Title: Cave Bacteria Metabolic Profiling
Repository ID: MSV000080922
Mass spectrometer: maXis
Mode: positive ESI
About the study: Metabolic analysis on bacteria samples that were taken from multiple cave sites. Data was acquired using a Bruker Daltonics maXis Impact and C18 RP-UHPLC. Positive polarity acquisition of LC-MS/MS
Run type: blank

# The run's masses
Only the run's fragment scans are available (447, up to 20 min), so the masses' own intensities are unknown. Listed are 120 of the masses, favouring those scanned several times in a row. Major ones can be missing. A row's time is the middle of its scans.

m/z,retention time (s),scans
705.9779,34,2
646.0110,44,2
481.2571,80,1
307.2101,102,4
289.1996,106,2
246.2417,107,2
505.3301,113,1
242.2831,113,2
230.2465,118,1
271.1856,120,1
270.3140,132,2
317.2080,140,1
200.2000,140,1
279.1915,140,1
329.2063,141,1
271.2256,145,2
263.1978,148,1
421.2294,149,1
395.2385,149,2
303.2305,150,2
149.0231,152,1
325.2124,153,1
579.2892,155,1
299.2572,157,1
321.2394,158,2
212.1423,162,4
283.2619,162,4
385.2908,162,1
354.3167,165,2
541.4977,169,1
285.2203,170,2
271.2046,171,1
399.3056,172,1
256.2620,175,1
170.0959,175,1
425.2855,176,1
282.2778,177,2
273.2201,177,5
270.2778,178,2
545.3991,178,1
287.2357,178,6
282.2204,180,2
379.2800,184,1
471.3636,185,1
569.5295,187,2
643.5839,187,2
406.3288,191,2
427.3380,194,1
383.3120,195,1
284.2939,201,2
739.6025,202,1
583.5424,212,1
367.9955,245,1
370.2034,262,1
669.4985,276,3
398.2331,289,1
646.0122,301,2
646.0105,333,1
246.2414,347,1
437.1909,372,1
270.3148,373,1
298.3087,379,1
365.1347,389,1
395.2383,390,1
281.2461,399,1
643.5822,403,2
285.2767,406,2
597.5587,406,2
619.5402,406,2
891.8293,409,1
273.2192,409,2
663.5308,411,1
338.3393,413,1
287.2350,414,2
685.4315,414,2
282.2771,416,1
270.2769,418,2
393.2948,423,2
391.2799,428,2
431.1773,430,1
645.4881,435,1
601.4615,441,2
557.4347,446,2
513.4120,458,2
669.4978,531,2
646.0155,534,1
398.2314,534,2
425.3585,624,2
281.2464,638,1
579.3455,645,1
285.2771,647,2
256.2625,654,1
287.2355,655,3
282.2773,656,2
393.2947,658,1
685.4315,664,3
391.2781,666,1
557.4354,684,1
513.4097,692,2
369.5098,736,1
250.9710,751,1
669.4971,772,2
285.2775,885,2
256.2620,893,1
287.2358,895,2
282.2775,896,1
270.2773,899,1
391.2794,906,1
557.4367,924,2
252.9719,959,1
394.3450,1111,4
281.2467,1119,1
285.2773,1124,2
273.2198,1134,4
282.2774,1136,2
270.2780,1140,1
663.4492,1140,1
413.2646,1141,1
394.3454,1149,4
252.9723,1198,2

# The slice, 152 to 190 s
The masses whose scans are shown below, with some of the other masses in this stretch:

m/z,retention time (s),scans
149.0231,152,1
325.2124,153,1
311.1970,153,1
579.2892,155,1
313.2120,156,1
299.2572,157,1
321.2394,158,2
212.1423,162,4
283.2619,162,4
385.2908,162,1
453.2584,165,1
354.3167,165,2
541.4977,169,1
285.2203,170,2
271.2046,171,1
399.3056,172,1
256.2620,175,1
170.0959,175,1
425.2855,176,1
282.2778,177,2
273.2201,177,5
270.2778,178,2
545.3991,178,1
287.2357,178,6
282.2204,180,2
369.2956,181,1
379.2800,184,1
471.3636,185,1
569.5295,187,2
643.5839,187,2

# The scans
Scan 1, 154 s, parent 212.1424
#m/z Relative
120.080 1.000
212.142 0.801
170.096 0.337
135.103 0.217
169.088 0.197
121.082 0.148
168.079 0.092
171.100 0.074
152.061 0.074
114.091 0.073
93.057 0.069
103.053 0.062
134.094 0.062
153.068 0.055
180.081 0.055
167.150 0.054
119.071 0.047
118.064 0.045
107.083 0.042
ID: Mass differences fit C3H6 to 170.096. Fragment formulas: 170.096 C12H12N+, 168.079 C12H10N+, 120.080 C8H10N+. Tentatively N-phenyl-4-propan-2-ylaniline, CC(C)c1ccc(Nc2ccccc2)cc1 (C15H17N, [M+H]+). Likely class: Benzene and substituted derivatives.
Structure candidates for C15H17N [M+H]+, most likely first: 63% N-phenyl-4-propan-2-ylaniline, CC(C)c1ccc(Nc2ccccc2)cc1 | 37% other

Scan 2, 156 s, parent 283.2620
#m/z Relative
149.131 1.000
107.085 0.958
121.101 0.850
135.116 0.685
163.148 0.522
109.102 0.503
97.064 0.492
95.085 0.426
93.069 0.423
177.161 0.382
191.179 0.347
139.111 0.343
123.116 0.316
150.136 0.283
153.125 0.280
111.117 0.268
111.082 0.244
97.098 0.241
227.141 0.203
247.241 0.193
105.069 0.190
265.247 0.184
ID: Fragment formulas: 149.131 C11H17+, 135.116 C10H15+, 121.101 C9H13+, 109.102 C8H13+, 107.085 C8H11+, 97.064 C6H9O+. Ion C18H35O2+, likely [M+H]+ of C18H34O2; structure open.

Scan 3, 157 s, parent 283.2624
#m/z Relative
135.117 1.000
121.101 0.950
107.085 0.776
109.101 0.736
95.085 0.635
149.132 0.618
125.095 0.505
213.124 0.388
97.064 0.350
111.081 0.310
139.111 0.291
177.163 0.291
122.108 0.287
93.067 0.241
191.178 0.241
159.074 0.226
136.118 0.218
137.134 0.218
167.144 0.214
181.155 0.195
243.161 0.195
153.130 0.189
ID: Fragment formulas: 135.117 C10H15+, 121.101 C9H13+, 107.085 C8H11+. A weak lead: FA 18:1, C18H34O2, [M+H]+.

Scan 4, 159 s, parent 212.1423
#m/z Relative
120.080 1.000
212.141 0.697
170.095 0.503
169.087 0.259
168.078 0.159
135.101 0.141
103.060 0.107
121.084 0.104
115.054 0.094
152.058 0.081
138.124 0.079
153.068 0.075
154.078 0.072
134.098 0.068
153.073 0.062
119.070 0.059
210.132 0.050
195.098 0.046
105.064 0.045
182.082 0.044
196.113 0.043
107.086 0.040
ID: Mass differences fit C3H6 to 170.095. Fragments: 196.113 C14H14N+, 170.095 C12H12N+, 153.068 C12H9+, 134.098 C9H12N+, 120.080 C8H10N+, 115.054 C9H7+. Tentatively N-phenyl-4-propan-2-ylaniline, CC(C)c1ccc(Nc2ccccc2)cc1 (C15H17N, [M+H]+).
Structure candidates for C15H17N [M+H]+, most likely first: 63% N-phenyl-4-propan-2-ylaniline, CC(C)c1ccc(Nc2ccccc2)cc1 | 37% other

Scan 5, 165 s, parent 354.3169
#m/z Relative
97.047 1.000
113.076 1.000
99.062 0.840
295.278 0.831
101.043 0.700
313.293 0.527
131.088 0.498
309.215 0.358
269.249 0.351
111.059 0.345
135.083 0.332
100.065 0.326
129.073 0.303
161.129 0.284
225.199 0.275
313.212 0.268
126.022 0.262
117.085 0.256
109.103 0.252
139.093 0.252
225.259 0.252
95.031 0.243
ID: By mass alone: 109.103 C8H13+. Formula: undetermined. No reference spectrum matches.

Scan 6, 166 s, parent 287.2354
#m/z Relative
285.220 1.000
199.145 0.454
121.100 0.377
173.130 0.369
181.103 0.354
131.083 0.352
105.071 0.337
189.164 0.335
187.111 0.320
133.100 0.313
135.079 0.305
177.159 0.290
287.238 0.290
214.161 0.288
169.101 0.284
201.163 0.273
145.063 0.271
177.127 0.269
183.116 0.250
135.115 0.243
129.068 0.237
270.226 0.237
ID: Assigned product ions: 121.100 C9H13+, 105.071 C8H9+. Ion formula probably C20H31O+.

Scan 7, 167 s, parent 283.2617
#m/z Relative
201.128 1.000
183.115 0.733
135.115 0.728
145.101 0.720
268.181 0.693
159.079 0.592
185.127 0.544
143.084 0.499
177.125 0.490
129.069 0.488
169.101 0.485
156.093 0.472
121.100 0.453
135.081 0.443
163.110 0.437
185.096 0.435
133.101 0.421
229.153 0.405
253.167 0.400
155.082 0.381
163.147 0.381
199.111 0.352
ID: Ion formula probably C18H35O2+. A better scan would help confirm this. Some main peaks are unassigned, so the spectrum may be mixed.

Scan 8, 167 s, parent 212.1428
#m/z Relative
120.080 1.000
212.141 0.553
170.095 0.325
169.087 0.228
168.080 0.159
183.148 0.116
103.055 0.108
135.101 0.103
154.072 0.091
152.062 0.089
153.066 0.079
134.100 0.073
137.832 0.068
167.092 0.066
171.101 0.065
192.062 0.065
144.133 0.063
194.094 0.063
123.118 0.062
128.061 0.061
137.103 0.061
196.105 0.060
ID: Mass differences fit C3H6 to 170.095. Fragment formulas: 170.095 C12H12N+, 168.080 C12H10N+, 123.118 C9H15+, 120.080 C8H10N+, 103.055 C8H7+. Ion C15H18N+, likely [M+H]+ of C15H17N; structure open.

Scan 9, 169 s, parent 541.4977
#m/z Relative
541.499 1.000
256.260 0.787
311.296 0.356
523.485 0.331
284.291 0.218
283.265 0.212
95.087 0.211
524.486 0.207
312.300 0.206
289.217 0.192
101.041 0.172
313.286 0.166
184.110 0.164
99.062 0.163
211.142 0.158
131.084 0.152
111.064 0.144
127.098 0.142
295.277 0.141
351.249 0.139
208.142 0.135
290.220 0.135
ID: Mass differences fit H2O to 523.485. By mass alone: 95.087 C7H11+. Formula: undetermined. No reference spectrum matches.

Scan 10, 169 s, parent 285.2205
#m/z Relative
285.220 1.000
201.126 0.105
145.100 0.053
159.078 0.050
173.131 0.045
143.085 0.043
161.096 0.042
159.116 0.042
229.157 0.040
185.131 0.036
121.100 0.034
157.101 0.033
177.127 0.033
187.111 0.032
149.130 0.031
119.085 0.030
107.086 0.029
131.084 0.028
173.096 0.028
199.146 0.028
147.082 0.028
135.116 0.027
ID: Fragment formulas: 201.126 C14H17O+, 173.131 C13H17+, 145.100 C11H13+, 143.085 C11H11+. Composition C20H29O+; not identified further.

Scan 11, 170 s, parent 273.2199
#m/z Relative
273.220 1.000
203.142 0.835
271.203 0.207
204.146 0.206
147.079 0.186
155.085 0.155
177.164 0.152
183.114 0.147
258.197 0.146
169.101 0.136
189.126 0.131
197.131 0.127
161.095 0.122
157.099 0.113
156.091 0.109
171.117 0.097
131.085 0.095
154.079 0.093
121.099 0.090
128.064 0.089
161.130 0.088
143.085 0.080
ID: Composition C19H29O+; not identified further. A better scan would help confirm this.

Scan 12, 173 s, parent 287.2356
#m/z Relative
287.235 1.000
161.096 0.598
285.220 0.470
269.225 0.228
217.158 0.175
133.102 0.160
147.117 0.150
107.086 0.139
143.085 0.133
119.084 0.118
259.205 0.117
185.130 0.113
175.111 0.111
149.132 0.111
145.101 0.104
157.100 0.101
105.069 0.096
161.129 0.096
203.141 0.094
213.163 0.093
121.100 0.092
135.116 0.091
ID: Peaks explained: 269.225 C20H29+, 217.158 C15H21O+, 161.096 C11H13O+. Composition C20H31O+; not identified further.

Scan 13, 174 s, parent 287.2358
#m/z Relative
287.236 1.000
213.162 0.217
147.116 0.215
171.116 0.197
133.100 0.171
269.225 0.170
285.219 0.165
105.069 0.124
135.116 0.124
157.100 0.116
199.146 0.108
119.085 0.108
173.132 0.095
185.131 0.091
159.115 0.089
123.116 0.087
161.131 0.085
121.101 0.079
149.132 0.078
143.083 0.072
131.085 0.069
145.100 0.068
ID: Peaks explained: 213.162 C16H21+, 171.116 C13H15+, 147.116 C11H15+. Composition C20H31O+; not identified further.

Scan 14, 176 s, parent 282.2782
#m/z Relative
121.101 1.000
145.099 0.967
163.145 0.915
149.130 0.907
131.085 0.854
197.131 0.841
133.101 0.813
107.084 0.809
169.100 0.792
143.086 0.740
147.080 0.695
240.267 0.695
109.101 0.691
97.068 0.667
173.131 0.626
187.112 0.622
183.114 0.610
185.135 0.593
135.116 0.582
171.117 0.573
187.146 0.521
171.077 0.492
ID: Mass differences fit C2H2O to 240.267. Fragment formulas: 240.267 C16H34N+, 135.116 C10H15+, 133.101 C10H13+, 121.101 C9H13+, 109.101 C8H13+, 107.084 C8H11+. Ion formula probably C18H36NO+. Some main peaks are unassigned, so the spectrum may be mixed.

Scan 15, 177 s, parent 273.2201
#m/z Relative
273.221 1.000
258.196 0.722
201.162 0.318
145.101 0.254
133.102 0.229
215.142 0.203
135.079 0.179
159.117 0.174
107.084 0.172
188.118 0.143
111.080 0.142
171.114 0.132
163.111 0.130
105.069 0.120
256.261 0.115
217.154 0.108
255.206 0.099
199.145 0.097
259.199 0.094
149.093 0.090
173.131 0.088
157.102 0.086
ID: Composition C19H29O+; not identified further.

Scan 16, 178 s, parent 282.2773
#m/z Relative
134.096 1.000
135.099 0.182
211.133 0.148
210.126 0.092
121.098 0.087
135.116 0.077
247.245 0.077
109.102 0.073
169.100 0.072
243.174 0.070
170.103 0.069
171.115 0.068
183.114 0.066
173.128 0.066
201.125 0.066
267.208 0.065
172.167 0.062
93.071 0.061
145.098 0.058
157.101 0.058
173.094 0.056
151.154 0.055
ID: Ion formula probably C18H36NO+. A better scan would help confirm this.

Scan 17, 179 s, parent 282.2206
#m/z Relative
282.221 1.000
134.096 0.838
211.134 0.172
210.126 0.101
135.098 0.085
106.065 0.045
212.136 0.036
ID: Assigned ions: 210.126 C15H16N+, 134.096 C9H12N+. Tentatively N-phenyl-4-(2,4,4-trimethylpentan-2-yl)aniline, CC(C)(C)CC(C)(C)c1ccc(Nc2ccccc2)cc1 (C20H27N, [M+H]+).
Structure candidates for C20H27N [M+H]+, most likely first: 56% N-phenyl-4-(2,4,4-trimethylpentan-2-yl)aniline, CC(C)(C)CC(C)(C)c1ccc(Nc2ccccc2)cc1 | 10% DBDPA, CC(C)(C)c1ccc(Nc2ccc(C(C)(C)C)cc2)cc1 | 6% 4-(2-methylheptan-2-yl)-N-phenylaniline, CCCCCC(C)(C)c1ccc(Nc2ccccc2)cc1 | 28% other

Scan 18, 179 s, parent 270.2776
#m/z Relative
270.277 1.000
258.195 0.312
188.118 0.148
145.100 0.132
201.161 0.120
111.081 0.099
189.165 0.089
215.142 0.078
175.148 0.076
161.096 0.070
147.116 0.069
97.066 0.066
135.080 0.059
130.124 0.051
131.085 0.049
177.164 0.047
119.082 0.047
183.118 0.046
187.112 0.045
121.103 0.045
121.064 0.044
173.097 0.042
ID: Formula: undetermined. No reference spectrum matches.

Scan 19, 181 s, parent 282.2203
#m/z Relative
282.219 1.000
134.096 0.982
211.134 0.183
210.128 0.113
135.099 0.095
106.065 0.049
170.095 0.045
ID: Assigned product ions: 210.128 C15H16N+, 170.095 C12H12N+, 134.096 C9H12N+, 106.065 C7H8N+. Tentatively N-phenyl-4-(2,4,4-trimethylpentan-2-yl)aniline, CC(C)(C)CC(C)(C)c1ccc(Nc2ccccc2)cc1 (C20H27N, [M+H]+). Likely class: Benzene and substituted derivatives.
Structure candidates for C20H27N [M+H]+, most likely first: 55% N-phenyl-4-(2,4,4-trimethylpentan-2-yl)aniline, CC(C)(C)CC(C)(C)c1ccc(Nc2ccccc2)cc1 | 10% DBDPA, CC(C)(C)c1ccc(Nc2ccc(C(C)(C)C)cc2)cc1 | 6% 4-(2-methylheptan-2-yl)-N-phenylaniline, CCCCCC(C)(C)c1ccc(Nc2ccccc2)cc1 | 29% other

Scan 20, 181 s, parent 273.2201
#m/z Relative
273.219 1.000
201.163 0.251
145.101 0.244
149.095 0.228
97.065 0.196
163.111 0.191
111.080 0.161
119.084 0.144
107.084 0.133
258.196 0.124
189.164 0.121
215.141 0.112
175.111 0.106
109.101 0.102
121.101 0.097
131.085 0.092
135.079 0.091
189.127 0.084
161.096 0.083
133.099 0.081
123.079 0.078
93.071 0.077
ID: Peaks explained: 201.163 C15H21+, 149.095 C10H13O+, 145.101 C11H13+. Ion formula probably C19H29O+.

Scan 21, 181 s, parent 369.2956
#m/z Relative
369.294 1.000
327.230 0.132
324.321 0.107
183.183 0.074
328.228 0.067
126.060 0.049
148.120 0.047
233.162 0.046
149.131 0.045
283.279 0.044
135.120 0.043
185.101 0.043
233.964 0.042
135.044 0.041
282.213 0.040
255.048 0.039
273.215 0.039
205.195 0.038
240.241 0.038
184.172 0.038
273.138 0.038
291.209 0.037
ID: Formula: undetermined. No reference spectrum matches.

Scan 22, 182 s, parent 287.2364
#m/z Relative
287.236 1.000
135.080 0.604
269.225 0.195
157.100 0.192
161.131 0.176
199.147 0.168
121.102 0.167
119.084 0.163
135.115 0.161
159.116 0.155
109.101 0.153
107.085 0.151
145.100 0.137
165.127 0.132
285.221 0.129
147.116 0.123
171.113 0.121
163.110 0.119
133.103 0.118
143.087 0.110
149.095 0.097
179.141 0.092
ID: Fragment formulas: 269.225 C20H29+, 135.080 C9H11O+. Composition C20H31O+; not identified further.

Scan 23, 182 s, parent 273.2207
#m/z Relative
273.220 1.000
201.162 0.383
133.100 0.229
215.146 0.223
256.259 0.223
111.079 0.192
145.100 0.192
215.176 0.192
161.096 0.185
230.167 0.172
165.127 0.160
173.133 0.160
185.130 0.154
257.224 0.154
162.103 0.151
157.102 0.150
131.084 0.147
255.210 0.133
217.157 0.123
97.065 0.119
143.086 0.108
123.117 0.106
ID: Mass differences fit H2O to 255.210, C4H8 to 217.157. Assigned ions: 215.146 C15H19O+, 201.162 C15H21+, 133.100 C10H13+, 111.079 C7H11O+. Ion C19H29O+, likely [M+H]+ of C19H28O; structure open.

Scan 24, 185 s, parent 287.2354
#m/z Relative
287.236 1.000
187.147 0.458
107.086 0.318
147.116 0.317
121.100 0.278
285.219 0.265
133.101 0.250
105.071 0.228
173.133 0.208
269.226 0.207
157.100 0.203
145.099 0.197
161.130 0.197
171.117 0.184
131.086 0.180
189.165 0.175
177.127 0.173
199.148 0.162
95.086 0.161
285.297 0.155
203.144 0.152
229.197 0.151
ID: Peaks explained: 187.147 C14H19+, 147.116 C11H15+, 133.101 C10H13+, 121.100 C9H13+, 107.086 C8H11+, 105.071 C8H9+. Composition C20H31O+; not identified further.

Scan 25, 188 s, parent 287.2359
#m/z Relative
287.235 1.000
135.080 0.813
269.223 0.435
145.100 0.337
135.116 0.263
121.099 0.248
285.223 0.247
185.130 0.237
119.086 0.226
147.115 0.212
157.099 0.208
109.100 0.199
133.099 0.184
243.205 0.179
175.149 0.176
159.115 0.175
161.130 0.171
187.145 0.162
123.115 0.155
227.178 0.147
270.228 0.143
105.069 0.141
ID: Ion formula probably C20H31O+.

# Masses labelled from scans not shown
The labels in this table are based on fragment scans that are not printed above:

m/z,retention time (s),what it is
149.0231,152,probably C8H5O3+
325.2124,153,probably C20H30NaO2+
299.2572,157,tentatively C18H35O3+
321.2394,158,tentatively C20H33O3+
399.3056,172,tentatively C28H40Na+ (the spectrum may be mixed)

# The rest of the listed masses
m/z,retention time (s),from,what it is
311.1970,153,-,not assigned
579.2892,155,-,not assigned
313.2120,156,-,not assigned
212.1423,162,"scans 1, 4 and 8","tentatively N-phenyl-4-propan-2-ylaniline, C15H17N [M+H]+, usually a lab contaminant"
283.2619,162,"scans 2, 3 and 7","tentatively FA 18:1, C18H34O2 [M+H]+"
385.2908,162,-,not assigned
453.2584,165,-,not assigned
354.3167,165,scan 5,not assigned
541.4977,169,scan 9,not assigned
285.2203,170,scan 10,C20H29O+
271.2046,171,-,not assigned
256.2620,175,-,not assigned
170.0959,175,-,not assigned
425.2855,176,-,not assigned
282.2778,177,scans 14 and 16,tentatively C18H36NO+ (the spectrum may be mixed)
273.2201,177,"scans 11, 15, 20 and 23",probably C19H28O [M+H]+
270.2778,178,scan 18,not assigned
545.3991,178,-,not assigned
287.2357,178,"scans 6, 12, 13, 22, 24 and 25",tentatively C20H31O+
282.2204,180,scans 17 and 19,"tentatively N-phenyl-4-(2,4,4-trimethylpentan-2-yl)aniline, C20H27N [M+H]+, usually a lab contaminant"
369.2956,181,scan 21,not assigned
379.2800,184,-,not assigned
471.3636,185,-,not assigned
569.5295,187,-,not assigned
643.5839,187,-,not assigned